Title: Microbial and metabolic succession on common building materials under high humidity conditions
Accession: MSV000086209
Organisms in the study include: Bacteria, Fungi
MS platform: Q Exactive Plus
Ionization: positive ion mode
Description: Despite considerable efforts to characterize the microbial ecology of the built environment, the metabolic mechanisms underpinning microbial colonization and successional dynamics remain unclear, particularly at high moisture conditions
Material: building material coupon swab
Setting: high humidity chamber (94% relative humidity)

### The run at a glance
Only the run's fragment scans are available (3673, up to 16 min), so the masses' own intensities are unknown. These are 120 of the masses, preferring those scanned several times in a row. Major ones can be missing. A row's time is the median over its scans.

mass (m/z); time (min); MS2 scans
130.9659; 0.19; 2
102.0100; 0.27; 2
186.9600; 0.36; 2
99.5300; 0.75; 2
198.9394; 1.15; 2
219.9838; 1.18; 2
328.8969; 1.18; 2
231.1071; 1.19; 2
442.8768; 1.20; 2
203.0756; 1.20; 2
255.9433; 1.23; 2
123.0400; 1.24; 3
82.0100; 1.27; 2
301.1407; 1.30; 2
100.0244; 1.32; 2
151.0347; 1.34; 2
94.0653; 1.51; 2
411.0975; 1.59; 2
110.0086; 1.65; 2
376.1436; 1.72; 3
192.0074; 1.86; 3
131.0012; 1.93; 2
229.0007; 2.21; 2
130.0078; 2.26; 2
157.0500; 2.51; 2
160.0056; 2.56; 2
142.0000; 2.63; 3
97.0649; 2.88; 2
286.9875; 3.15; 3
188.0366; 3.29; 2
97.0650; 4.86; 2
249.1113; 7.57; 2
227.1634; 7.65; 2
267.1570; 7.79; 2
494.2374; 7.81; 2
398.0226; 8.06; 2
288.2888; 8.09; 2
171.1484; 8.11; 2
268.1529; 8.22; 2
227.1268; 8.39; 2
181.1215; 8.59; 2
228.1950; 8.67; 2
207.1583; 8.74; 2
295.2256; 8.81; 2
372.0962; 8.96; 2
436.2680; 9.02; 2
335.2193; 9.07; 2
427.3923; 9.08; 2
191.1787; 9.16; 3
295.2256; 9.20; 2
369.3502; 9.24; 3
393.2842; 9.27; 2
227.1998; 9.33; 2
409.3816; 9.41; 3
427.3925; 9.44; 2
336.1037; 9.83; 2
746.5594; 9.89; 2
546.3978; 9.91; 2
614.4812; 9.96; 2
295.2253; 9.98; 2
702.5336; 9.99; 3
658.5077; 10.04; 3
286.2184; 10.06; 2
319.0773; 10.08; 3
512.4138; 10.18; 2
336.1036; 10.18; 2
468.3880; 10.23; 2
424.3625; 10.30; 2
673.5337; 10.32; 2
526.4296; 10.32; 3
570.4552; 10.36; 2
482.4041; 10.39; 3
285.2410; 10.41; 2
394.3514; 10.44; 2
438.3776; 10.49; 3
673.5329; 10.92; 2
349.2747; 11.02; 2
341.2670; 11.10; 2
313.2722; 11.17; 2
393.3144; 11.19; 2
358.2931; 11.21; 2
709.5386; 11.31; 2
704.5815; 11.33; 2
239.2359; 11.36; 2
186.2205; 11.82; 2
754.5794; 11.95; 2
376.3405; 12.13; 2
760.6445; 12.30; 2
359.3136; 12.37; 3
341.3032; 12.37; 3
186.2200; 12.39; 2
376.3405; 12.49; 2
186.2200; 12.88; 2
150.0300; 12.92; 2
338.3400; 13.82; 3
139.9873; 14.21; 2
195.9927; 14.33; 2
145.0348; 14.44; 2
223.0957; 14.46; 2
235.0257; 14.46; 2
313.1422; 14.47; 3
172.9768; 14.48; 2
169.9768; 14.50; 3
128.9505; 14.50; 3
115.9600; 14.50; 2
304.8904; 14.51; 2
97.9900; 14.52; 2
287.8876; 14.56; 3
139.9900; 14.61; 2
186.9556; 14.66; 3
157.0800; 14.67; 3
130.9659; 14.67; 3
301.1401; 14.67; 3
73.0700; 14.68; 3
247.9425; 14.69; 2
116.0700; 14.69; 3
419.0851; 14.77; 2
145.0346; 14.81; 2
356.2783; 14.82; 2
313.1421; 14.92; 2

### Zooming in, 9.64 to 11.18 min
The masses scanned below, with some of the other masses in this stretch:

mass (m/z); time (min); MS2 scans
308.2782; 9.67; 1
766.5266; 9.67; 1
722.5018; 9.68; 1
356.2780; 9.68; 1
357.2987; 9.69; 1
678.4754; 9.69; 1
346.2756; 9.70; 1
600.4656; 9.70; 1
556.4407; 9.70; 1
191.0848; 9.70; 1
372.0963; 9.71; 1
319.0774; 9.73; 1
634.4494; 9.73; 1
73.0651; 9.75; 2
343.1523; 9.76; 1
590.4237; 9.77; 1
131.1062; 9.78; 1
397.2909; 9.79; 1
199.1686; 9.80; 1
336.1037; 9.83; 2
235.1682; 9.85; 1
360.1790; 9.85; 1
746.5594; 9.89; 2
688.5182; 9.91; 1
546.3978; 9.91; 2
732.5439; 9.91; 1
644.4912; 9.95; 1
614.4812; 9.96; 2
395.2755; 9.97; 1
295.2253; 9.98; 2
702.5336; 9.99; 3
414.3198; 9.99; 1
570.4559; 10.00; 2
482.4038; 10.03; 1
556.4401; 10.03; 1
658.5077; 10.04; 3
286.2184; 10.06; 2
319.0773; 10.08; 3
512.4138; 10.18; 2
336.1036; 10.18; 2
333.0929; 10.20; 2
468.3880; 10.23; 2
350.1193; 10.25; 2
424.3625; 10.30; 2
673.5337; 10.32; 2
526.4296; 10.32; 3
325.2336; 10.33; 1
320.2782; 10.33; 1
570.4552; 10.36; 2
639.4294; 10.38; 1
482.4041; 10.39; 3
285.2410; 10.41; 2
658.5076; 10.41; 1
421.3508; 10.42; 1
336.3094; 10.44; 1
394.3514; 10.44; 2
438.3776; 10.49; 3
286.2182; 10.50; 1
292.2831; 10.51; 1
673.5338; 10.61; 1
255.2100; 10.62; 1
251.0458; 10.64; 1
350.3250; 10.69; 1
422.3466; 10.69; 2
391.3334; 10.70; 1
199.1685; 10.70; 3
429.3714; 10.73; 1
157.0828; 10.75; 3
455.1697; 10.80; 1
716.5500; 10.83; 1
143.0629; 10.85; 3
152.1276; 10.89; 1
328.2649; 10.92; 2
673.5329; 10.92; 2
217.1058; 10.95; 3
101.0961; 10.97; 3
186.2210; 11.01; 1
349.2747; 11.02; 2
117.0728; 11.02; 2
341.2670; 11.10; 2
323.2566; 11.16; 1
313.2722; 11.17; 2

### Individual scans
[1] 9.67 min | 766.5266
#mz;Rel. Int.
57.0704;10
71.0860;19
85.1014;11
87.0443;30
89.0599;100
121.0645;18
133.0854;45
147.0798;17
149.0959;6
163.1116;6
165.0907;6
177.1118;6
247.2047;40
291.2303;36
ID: Tentatively CCCCCCCCCc1ccc(OCCOCCOCCOCCOCCOCCOCCOCCOCCOCCOCCOCCO)cc1 or a related isomer (C39H72O13, [M+NH4]+).
Peak formulas, by exact mass:
291.2303 = C19H31O2+
247.2047 = C17H27O+
177.1118 = C8H17O4+
165.0907 = C10H13O2+
163.1116 = C11H15O+
149.0959 = C10H13O+
147.0798 = C10H11O+
133.0854 = C6H13O3+
121.0645 = C8H9O+
89.0599 = C4H9O2+
87.0443 = C4H7O2+
85.1014 = C6H13+
71.0860 = C5H11+
57.0704 = C4H9+
Candidates for C39H72O13 [M+NH4]+, with the chance of each:
CCCCCCCCCc1ccc(OCCOCCOCCOCCOCCOCCOCCOCCOCCOCCOCCOCCO)cc1, p=33%
CCCCCCC(C)(C)c1ccc(OCCOCCOCCOCCOCCOCCOCCOCCOCCOCCOCCOCCO)cc1, p=4%
other, p=63%

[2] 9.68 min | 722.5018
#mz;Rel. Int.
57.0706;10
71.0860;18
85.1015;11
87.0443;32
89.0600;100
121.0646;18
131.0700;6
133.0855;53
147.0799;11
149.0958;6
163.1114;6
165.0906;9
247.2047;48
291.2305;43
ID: Tentatively CCCCCCCCCc1ccc(OCCOCCOCCOCCOCCOCCOCCOCCOCCOCCOCCO)cc1 or a related isomer (C37H68O12, [M+NH4]+). Class: Phenol ethers.
Peak formulas, by exact mass:
291.2305 = C19H31O2+
247.2047 = C17H27O+
165.0906 = C10H13O2+
163.1114 = C11H15O+
149.0958 = C10H13O+
147.0799 = C10H11O+
133.0855 = C6H13O3+
131.0700 = C6H11O3+
121.0646 = C8H9O+
89.0600 = C4H9O2+
87.0443 = C4H7O2+
85.1015 = C6H13+
71.0860 = C5H11+
57.0706 = C4H9+
Candidates for C37H68O12 [M+NH4]+, with the chance of each:
CCCCCCCCCc1ccc(OCCOCCOCCOCCOCCOCCOCCOCCOCCOCCOCCO)cc1, p=37%
CCCCCCC(C)(C)c1ccc(OCCOCCOCCOCCOCCOCCOCCOCCOCCOCCOCCO)cc1, p=11%
CCC(C)CCC(CC)c1ccc(OCCOCCOCCOCCOCCOCCOCCOCCOCCOCCOCCO)cc1, p=6%
other, p=46%

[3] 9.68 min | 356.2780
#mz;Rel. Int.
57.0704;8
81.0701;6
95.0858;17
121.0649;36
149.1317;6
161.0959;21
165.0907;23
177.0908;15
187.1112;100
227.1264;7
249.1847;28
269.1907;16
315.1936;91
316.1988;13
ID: Tentatively 1,4-bis(2-tert-butylperoxypropan-2-yl)benzene, CC(C)(C)OOC(C)(C)c1ccc(C(C)(C)OOC(C)(C)C)cc1 (C20H34O4, [M+NH4]+). A better scan would help confirm this.
Peak formulas, by exact mass:
227.1264 = C12H19O4+
187.1112 = C13H15O+
177.0908 = C11H13O2+
165.0907 = C10H13O2+
161.0959 = C11H13O+
149.1317 = C11H17+
121.0649 = C8H9O+
95.0858 = C7H11+
81.0701 = C6H9+
57.0704 = C4H9+
Candidates for C20H34O4 [M+NH4]+, with the chance of each:
1,4-bis(2-tert-butylperoxypropan-2-yl)benzene, CC(C)(C)OOC(C)(C)c1ccc(C(C)(C)OOC(C)(C)C)cc1, p=50%
other, p=50%

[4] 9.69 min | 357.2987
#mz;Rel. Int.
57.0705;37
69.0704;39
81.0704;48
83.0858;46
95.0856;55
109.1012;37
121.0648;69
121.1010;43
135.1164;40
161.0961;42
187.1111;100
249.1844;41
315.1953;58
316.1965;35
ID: The ion is C21H41O4+. Class: Glycerolipids.
Peak formulas, by exact mass:
161.0961 = C11H13O+
135.1164 = C10H15+
121.1010 = C9H13+
121.0648 = C8H9O+
109.1012 = C8H13+
95.0856 = C7H11+
83.0858 = C6H11+
81.0704 = C6H9+
69.0704 = C5H9+
57.0705 = C4H9+

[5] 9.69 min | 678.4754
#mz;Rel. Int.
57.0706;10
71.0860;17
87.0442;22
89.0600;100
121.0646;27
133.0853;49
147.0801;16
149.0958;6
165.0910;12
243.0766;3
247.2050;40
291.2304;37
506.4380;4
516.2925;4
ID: Ion C35H68NO11+, likely [M+NH4]+ of C35H64O11; structure open. Class: Phenol ethers.
Peak formulas, by exact mass:
291.2304 = C19H31O2+
247.2050 = C17H27O+
165.0910 = C10H13O2+
149.0958 = C10H13O+
147.0801 = C10H11O+
133.0853 = C6H13O3+
121.0646 = C8H9O+
89.0600 = C4H9O2+
87.0442 = C4H7O2+
71.0860 = C5H11+
57.0706 = C4H9+
Candidates for C35H64O11 [M+NH4]+, with the chance of each:
CCCCCCCCCc1ccc(OCCOCCOCCOCCOCCOCCOCCOCCOCCOCCO)cc1, p=29%
CCCCCCC(C)(C)c1ccc(OCCOCCOCCOCCOCCOCCOCCOCCOCCOCCO)cc1, p=14%
CC(C)C(C)CC(C)(C)c1ccc(OCCOCCOCCOCCOCCOCCOCCOCCOCCOCCO)cc1, p=6%
CC(C)CCCCCCc1ccc(OCCOCCOCCOCCOCCOCCOCCOCCOCCOCCO)cc1, p=3%
other, p=48%

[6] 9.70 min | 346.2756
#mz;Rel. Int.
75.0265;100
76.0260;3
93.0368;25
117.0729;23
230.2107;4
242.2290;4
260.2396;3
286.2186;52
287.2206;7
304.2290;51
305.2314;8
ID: Losses from the precursor: C3H6 to 304.2290. Candidate ion formulas, none certain: C19H40NO2S+ 0.17.

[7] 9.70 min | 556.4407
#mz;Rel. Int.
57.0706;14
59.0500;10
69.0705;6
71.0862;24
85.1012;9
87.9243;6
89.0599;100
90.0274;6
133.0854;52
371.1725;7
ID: [M+NH4]+ of C28H58O9; probably Octaethylene glycol monododecyl ether, CCCCCCCCCCCCOCCOCCOCCOCCOCCOCCOCCOCCO or a near isomer. Class: Organooxygen compounds.
Peak formulas, by exact mass:
133.0854 = C6H13O3+
89.0599 = C4H9O2+
85.1012 = C6H13+
71.0862 = C5H11+
69.0705 = C5H9+
59.0500 = C3H7O+
57.0706 = C4H9+

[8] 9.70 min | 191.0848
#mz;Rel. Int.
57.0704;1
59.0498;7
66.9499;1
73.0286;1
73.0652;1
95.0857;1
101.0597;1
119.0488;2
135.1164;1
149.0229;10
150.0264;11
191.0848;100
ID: Low-mass fragments fit 95.0857 C7H11+, 59.0498 C3H7O+, 57.0704 C4H9+.

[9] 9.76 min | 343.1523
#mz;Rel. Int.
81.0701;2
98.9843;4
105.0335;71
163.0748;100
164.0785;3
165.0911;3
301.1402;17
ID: Tentatively Di(propylene glycol) dibenzoate, CC(COCC(C)OC(=O)c1ccccc1)OC(=O)c1ccccc1 (C20H22O5, [M+H]+). Class: Benzene and substituted derivatives.
Peak formulas, by exact mass:
163.0748 = C10H11O2+
105.0335 = C7H5O+
Candidates for C20H22O5 [M+H]+, with the chance of each:
Di(propylene glycol) dibenzoate, CC(COCC(C)OC(=O)c1ccccc1)OC(=O)c1ccccc1, p=60%
2-(2-benzoyloxypropoxy)propyl benzoate, CC(COC(=O)c1ccccc1)OCC(C)OC(=O)c1ccccc1, p=11%
3-(3-benzoyloxypropoxy)propyl benzoate, O=C(OCCCOCCCOC(=O)c1ccccc1)c1ccccc1, p=10%
2-(1-benzoyloxypropan-2-yloxy)propyl benzoate, CC(COC(=O)c1ccccc1)OC(C)COC(=O)c1ccccc1, p=9%
other, p=10%

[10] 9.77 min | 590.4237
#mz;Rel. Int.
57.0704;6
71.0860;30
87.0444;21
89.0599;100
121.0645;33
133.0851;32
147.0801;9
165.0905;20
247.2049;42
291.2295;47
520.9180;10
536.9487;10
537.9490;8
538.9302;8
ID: Tentatively CCCCCCCCCc1ccc(OCCOCCOCCOCCOCCOCCOCCOCCO)cc1 or a related isomer (C31H56O9, [M+NH4]+).
Peak formulas, by exact mass:
247.2049 = C17H27O+
165.0905 = C10H13O2+
147.0801 = C10H11O+
121.0645 = C8H9O+
87.0444 = C4H7O2+
71.0860 = C5H11+
57.0704 = C4H9+
Candidates for C31H56O9 [M+NH4]+, with the chance of each:
CCCCCCCCCc1ccc(OCCOCCOCCOCCOCCOCCOCCOCCO)cc1, p=42%
CCCCCCC(C)(C)c1ccc(OCCOCCOCCOCCOCCOCCOCCOCCO)cc1, p=7%
CCC(C)CCC(CC)c1ccc(OCCOCCOCCOCCOCCOCCOCCOCCO)cc1, p=3%
other, p=48%

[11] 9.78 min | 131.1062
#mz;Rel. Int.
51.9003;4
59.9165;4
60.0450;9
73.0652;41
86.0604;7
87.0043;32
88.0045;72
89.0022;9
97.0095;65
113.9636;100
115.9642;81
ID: Ion C7H15O2+, likely [M+H]+ of C7H14O2; structure open. Some main peaks are unassigned, so the spectrum may be mixed.

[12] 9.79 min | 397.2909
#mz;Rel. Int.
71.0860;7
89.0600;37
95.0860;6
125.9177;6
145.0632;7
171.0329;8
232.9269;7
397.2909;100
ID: Likely the lipid MG 18:0;O (C21H42O5, [M+Na]+). This ion alone may not settle the call.
Peak formulas, by exact mass:
397.2909 = C21H42NaO5+ precursor
95.0860 = C7H11+
71.0860 = C5H11+

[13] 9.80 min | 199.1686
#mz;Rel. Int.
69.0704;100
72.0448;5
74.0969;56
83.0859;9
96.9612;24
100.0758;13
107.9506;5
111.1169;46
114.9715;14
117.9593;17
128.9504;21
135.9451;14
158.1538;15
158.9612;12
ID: The ion is C12H23O2+. A better scan would help confirm this. Some main peaks are unassigned, so the spectrum may be mixed.

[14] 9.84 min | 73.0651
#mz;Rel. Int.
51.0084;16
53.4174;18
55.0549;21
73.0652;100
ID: The ion is C4H9O+. A better scan would help confirm this.

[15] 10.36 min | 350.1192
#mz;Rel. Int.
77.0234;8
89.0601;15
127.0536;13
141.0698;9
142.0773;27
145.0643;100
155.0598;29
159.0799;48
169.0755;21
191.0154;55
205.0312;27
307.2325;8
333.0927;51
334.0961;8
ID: Ion C21H20NO2S+, likely [M+NH4]+ of C21H16O2S; structure open. Class: Naphthalenes.
Peak formulas, by exact mass:
333.0927 = C21H17O2S+ (loss of NH3)
205.0312 = C11H9O2S+
191.0154 = C10H7O2S+
159.0799 = C11H11O+
145.0643 = C10H9O+
142.0773 = C11H10+•
141.0698 = C11H9+
127.0536 = C10H7+
Candidates for C21H16O2S [M+NH4]+, with the chance of each:
Cc1ccc(S(=O)(=O)c2cccc3ccccc23)c2ccccc12 (in silico), p=8%
Cc1ccc2cc(S(=O)(=O)c3ccc4ccccc4c3)ccc2c1 (in silico), p=6%
other, p=86%

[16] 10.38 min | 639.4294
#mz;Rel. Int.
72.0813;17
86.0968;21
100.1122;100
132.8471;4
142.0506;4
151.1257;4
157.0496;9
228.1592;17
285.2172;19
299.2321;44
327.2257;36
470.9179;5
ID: Ion C33H59N4O8+, likely [M+H]+ of C33H58N4O8; structure open. Class: Peptidomimetics.
Peak formulas, by exact mass:
327.2257 = C17H31N2O4+
299.2321 = C16H31N2O3+
285.2172 = C15H29N2O3+
228.1592 = C12H22NO3+
157.0496 = C7H9O4+
142.0506 = C6H8NO3+
100.1122 = C6H14N+
86.0968 = C5H12N+
72.0813 = C4H10N+

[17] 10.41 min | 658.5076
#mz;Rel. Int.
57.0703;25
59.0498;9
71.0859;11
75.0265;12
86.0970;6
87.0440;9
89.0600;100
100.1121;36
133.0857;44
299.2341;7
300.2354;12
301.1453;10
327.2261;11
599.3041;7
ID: The ion is C33H72NO11+. Class: Organooxygen compounds.
Peak formulas, by exact mass:
133.0857 = C6H13O3+
89.0600 = C4H9O2+
87.0440 = C4H7O2+
71.0859 = C5H11+
59.0498 = C3H7O+
57.0703 = C4H9+

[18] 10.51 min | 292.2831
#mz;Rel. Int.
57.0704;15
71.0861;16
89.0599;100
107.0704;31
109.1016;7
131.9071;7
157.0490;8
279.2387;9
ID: [M+NH4]+ of C16H34O3; probably 2-(2-dodecoxyethoxy)ethanol, CCCCCCCCCCCCOCCOCCO or a near isomer. Class: Organooxygen compounds.
Peak formulas, by exact mass:
109.1016 = C8H13+
107.0704 = C4H11O3+
71.0861 = C5H11+
57.0704 = C4H9+

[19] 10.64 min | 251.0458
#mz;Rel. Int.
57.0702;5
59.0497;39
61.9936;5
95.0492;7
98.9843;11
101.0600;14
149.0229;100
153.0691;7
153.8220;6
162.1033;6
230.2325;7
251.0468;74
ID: Candidate ion formulas, none certain: C12H12O4P+ 0.77; C13H12ClO3+ 0.17. If right, neutral C12H11O4P, [M+H]+. Under C12H12O4P+: assigned ions: 153.0691 C12H9+, 98.9843 H4O4P+, 95.0492 C6H7O+, 59.0497 C3H7O+.

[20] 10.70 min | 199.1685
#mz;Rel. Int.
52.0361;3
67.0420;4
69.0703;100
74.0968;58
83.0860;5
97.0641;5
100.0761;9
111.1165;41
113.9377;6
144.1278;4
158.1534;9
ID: Ion C12H23O2+, likely [M+H]+ of C12H22O2; structure open.
Peak formulas, by exact mass:
111.1165 = C8H15+ (loss of C4H8O2)
97.0641 = C6H9O+
83.0860 = C6H11+
69.0703 = C5H9+

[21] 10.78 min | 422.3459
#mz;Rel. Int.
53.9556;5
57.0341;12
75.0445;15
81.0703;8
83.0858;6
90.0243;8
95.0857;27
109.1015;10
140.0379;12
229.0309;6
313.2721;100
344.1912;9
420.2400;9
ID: Ion C22H48NO6+, likely [M+NH4]+ of C22H44O6; structure open. Class: Glycerolipids.
Peak formulas, by exact mass:
313.2721 = C19H37O3+
109.1015 = C8H13+
95.0857 = C7H11+
83.0858 = C6H11+
81.0703 = C6H9+
75.0445 = C3H7O2+
57.0341 = C3H5O+
Candidates for C22H44O6 [M+NH4]+, with the chance of each:
[3-(2,3-dihydroxypropoxy)-2-hydroxypropyl] hexadecanoate, CCCCCCCCCCCCCCCC(=O)OCC(O)COCC(O)CO, p=17%
CCCCCCCCCCCCCCCC(=O)OC(CO)COCC(O)CO (in silico), p=6%
CC(C)CCCCCCCCCCCCC(=O)OCC(O)COCC(O)CO, p=6%
other, p=71%

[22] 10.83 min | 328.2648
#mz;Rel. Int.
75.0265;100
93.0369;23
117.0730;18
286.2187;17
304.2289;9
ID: Ion C19H38NOS+; neutral C19H37NOS, RDBE 2; structure open.
Peak formulas, by exact mass:
286.2187 = C16H32NOS+ (loss of C3H6)
117.0730 = C6H13S+
93.0369 = C3H9OS+
75.0265 = C3H7S+

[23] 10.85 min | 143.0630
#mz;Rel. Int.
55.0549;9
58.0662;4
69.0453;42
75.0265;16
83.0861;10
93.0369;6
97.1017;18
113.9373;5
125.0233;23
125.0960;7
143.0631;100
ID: Tentative composition C6H11N2S+. This spectrum alone may not be enough to confirm it.
Peak formulas, by exact mass:
143.0631 = C6H11N2S+ precursor
83.0861 = C6H11+ (loss of N2S)
75.0265 = C3H7S+ (loss of C3H4N2)
69.0453 = C3H5N2+ (loss of C3H6S)
55.0549 = C4H7+ (loss of C2H4N2S)
Candidates for C6H10N2S [M+H]+, with the chance of each:
3-imidazol-1-ylpropane-1-thiol, SCCCn1ccnc1, p=26%
other, p=74%

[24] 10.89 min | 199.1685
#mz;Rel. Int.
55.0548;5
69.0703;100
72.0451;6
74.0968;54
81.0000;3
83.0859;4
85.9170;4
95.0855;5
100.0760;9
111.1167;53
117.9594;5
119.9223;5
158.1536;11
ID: Ion C12H23O2+, likely [M+H]+ of C12H22O2; structure open.
Peak formulas, by exact mass:
111.1167 = C8H15+ (loss of C4H8O2)
95.0855 = C7H11+
83.0859 = C6H11+
69.0703 = C5H9+
55.0548 = C4H7+

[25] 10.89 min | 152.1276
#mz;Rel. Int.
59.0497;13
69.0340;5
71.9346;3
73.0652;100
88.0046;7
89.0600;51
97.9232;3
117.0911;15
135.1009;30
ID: [M+NH4]+ of C6H14O3, probably 2-(2-Ethoxyethoxy)ethanol, CCOCCOCCO.
Peak formulas, by exact mass:
135.1009 = C6H15O3+ (loss of NH3)
117.0911 = C6H13O2+ (loss of H2O + NH3)
89.0600 = C4H9O2+
73.0652 = C4H9O+
69.0340 = C4H5O+
59.0497 = C3H7O+
Candidates for C6H14O3 [M+NH4]+, with the chance of each:
2-(2-Ethoxyethoxy)ethanol, CCOCCOCCO, p=81%
other, p=19%

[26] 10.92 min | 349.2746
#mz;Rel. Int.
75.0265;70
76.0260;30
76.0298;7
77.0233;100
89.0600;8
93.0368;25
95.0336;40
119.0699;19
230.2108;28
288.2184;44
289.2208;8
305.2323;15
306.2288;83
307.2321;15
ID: Low-mass fragments fit 119.0699 C5H11O3+, 89.0600 C4H9O2+, 77.0233 C2H5O3+.

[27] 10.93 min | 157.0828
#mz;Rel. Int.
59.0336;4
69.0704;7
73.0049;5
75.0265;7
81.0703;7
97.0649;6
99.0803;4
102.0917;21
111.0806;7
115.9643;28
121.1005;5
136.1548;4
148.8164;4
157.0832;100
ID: Tentative composition C6H14NaO3+. This ion alone may not settle the call.

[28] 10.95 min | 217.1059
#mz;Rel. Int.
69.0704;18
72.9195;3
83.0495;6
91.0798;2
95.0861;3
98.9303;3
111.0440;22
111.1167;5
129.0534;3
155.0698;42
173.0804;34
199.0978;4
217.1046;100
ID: Candidate ion formulas, none certain: C10H17O5+ 0.76. If right, neutral C10H16O5, [M+H]+. Under C10H17O5+: peaks explained: 173.0804 C8H13O4+, 155.0698 C8H11O3+, 129.0534 C6H9O3+, 111.1167 C8H15+, 111.0440 C6H7O2+, 95.0861 C7H11+, 83.0495 C5H7O+, 69.0704 C5H9+.

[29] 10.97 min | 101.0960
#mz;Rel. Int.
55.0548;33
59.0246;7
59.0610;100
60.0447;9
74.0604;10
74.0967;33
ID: Tentative composition C6H13O+. A better scan would help confirm this. Some main peaks are unassigned, so the spectrum may be mixed.

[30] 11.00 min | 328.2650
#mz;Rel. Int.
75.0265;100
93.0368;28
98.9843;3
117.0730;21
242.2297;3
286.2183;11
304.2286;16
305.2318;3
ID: Losses from the precursor: C3H6 to 286.2183. Candidate ion formulas, none certain: C19H38NOS+ 0.14.

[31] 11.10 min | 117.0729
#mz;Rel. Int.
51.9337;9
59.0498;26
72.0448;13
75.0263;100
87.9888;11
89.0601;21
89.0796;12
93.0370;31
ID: The ion is C6H13S+. A better scan would help confirm this.

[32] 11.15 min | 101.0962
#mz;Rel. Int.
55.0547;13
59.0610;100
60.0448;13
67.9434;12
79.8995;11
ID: Tentative composition C6H13O+. A better scan would help confirm this. Some main peaks are unassigned, so the spectrum may be mixed.

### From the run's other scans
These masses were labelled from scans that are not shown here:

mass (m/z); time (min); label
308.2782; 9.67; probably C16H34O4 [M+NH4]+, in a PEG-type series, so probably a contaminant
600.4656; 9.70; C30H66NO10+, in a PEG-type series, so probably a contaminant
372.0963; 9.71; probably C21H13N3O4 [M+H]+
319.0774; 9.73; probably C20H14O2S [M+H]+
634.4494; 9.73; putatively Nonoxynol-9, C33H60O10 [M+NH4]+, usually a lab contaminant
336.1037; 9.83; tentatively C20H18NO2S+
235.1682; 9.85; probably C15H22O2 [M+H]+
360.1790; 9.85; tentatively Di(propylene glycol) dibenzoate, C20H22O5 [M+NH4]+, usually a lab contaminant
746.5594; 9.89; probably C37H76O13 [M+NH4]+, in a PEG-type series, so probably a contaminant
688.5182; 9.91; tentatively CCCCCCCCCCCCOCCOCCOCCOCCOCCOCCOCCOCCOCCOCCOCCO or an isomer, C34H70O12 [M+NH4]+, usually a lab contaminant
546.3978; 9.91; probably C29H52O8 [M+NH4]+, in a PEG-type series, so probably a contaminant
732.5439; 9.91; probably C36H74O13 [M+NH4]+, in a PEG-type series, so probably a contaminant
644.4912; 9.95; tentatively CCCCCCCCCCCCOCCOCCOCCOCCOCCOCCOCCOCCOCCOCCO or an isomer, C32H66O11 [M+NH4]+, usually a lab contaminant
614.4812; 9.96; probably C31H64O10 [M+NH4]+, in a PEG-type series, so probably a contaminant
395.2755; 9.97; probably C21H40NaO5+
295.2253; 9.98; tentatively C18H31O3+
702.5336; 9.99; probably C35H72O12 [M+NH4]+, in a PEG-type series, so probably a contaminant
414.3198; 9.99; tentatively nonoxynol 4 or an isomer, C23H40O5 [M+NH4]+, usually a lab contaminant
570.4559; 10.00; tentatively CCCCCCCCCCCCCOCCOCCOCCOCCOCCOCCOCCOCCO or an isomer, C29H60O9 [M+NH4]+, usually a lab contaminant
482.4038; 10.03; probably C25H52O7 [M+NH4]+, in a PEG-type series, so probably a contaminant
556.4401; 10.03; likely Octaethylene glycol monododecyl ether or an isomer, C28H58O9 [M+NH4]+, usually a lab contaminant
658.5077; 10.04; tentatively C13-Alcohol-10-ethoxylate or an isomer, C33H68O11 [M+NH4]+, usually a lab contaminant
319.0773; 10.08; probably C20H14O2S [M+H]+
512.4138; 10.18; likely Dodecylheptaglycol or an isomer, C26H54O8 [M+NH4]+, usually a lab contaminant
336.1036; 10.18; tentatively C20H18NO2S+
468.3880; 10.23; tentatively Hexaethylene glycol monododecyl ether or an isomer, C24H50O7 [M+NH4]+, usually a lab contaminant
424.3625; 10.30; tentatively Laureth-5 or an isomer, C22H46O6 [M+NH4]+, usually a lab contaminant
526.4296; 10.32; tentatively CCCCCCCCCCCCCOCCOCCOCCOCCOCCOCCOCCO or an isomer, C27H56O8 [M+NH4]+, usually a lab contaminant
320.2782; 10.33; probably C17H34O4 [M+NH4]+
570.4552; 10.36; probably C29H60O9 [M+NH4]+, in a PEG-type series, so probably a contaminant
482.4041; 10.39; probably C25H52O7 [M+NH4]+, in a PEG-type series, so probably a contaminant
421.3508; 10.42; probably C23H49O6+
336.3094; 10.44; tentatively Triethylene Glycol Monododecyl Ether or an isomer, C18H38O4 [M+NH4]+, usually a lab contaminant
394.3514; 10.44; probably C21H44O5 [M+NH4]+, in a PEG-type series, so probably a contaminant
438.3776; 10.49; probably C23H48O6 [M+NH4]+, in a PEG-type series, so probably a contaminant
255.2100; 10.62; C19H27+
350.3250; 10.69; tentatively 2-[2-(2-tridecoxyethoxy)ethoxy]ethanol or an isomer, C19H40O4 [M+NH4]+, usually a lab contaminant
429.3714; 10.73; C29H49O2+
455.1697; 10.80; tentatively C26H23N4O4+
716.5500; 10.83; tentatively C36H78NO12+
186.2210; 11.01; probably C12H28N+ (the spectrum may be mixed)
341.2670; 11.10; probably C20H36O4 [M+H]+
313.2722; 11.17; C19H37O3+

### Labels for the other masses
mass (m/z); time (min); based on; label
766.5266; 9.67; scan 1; tentatively CCCCCCCCCc1ccc(OCCOCCOCCOCCOCCOCCOCCOCCOCCOCCOCCOCCO)cc1 or an isomer, C39H72O13 [M+NH4]+, usually a lab contaminant
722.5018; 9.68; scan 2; tentatively CCCCCCCCCc1ccc(OCCOCCOCCOCCOCCOCCOCCOCCOCCOCCOCCO)cc1 or an isomer, C37H68O12 [M+NH4]+, usually a lab contaminant
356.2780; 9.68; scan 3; tentatively 1,4-bis(2-tert-butylperoxypropan-2-yl)benzene, C20H34O4 [M+NH4]+, usually a lab contaminant
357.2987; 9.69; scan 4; C21H41O4+
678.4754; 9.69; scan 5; probably C35H64O11 [M+NH4]+, in a PEG-type series, so probably a contaminant
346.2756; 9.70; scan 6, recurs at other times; unassigned (perhaps background, or a peak's tail)
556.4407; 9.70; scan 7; likely Octaethylene glycol monododecyl ether or an isomer, C28H58O9 [M+NH4]+, usually a lab contaminant
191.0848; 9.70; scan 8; unassigned
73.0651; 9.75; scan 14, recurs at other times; probably C4H9O+ (perhaps background, or a peak's tail)
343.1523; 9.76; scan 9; tentatively Di(propylene glycol) dibenzoate, C20H22O5 [M+H]+, usually a lab contaminant
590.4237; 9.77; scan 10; tentatively CCCCCCCCCc1ccc(OCCOCCOCCOCCOCCOCCOCCOCCO)cc1 or an isomer, C31H56O9 [M+NH4]+, usually a lab contaminant
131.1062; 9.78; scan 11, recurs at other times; probably C7H14O2 [M+H]+ (the spectrum may be mixed) (perhaps background, or a peak's tail)
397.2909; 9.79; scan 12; likely MG 18:0;O, C21H42O5 [M+Na]+
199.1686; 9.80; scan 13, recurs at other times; probably C12H23O2+ (the spectrum may be mixed) (perhaps background, or a peak's tail)
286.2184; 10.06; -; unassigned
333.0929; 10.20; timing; probably [M+H]+ of the molecule that gives 350.1193 (C21H16O2S)
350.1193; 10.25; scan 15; probably C21H16O2S [M+NH4]+
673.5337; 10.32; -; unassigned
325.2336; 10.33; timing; probably [M+Na]+ of the molecule that gives 320.2782 (C17H34O4)
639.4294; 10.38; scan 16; probably C33H58N4O8 [M+H]+
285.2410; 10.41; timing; probably [M+H-H2O]+ of the molecule that gives 320.2782 (C17H34O4)
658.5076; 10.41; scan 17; C33H72NO11+, in a PEG-type series, so probably a contaminant
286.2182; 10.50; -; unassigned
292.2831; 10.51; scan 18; likely 2-(2-dodecoxyethoxy)ethanol or an isomer, C16H34O3 [M+NH4]+, usually a lab contaminant
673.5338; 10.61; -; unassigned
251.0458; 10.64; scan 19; unassigned
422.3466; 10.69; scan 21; probably C22H44O6 [M+NH4]+
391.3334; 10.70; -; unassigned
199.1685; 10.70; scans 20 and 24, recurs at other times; probably C12H22O2 [M+H]+ (perhaps background, or a peak's tail)
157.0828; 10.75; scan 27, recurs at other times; tentatively C6H14NaO3+ (perhaps background, or a peak's tail)
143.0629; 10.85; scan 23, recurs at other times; tentatively C6H11N2S+ (perhaps background, or a peak's tail)
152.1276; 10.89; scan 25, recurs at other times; likely 2-(2-Ethoxyethoxy)ethanol, C6H14O3 [M+NH4]+, usually a lab contaminant (perhaps background, or a peak's tail)
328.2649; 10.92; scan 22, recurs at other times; C19H38NOS+ (perhaps background, or a peak's tail)
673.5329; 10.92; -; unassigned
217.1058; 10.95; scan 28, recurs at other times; unassigned (perhaps background, or a peak's tail)
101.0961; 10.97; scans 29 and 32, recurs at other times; tentatively C6H13O+ (the spectrum may be mixed) (perhaps background, or a peak's tail)
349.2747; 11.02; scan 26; unassigned
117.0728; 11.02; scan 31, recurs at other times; probably C6H13S+ (perhaps background, or a peak's tail)
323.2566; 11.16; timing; probably [M+H-H2O]+ of the molecule that gives 341.2670 (C20H36O4)

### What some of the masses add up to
- At 10.25 min, 2 masses probably come from one molecule, C21H16O2S: 350.1193 [M+NH4]+ and 333.0929 [M+H]+.
- At 10.33 min, 3 masses probably come from one molecule, C17H34O4: 320.2782 [M+NH4]+, 325.2336 [M+Na]+ and 285.2410 [M+H-H2O]+.
- At 11.10 min, 2 masses probably come from one molecule, C20H36O4: 341.2670 [M+H]+ and 323.2566 [M+H-H2O]+.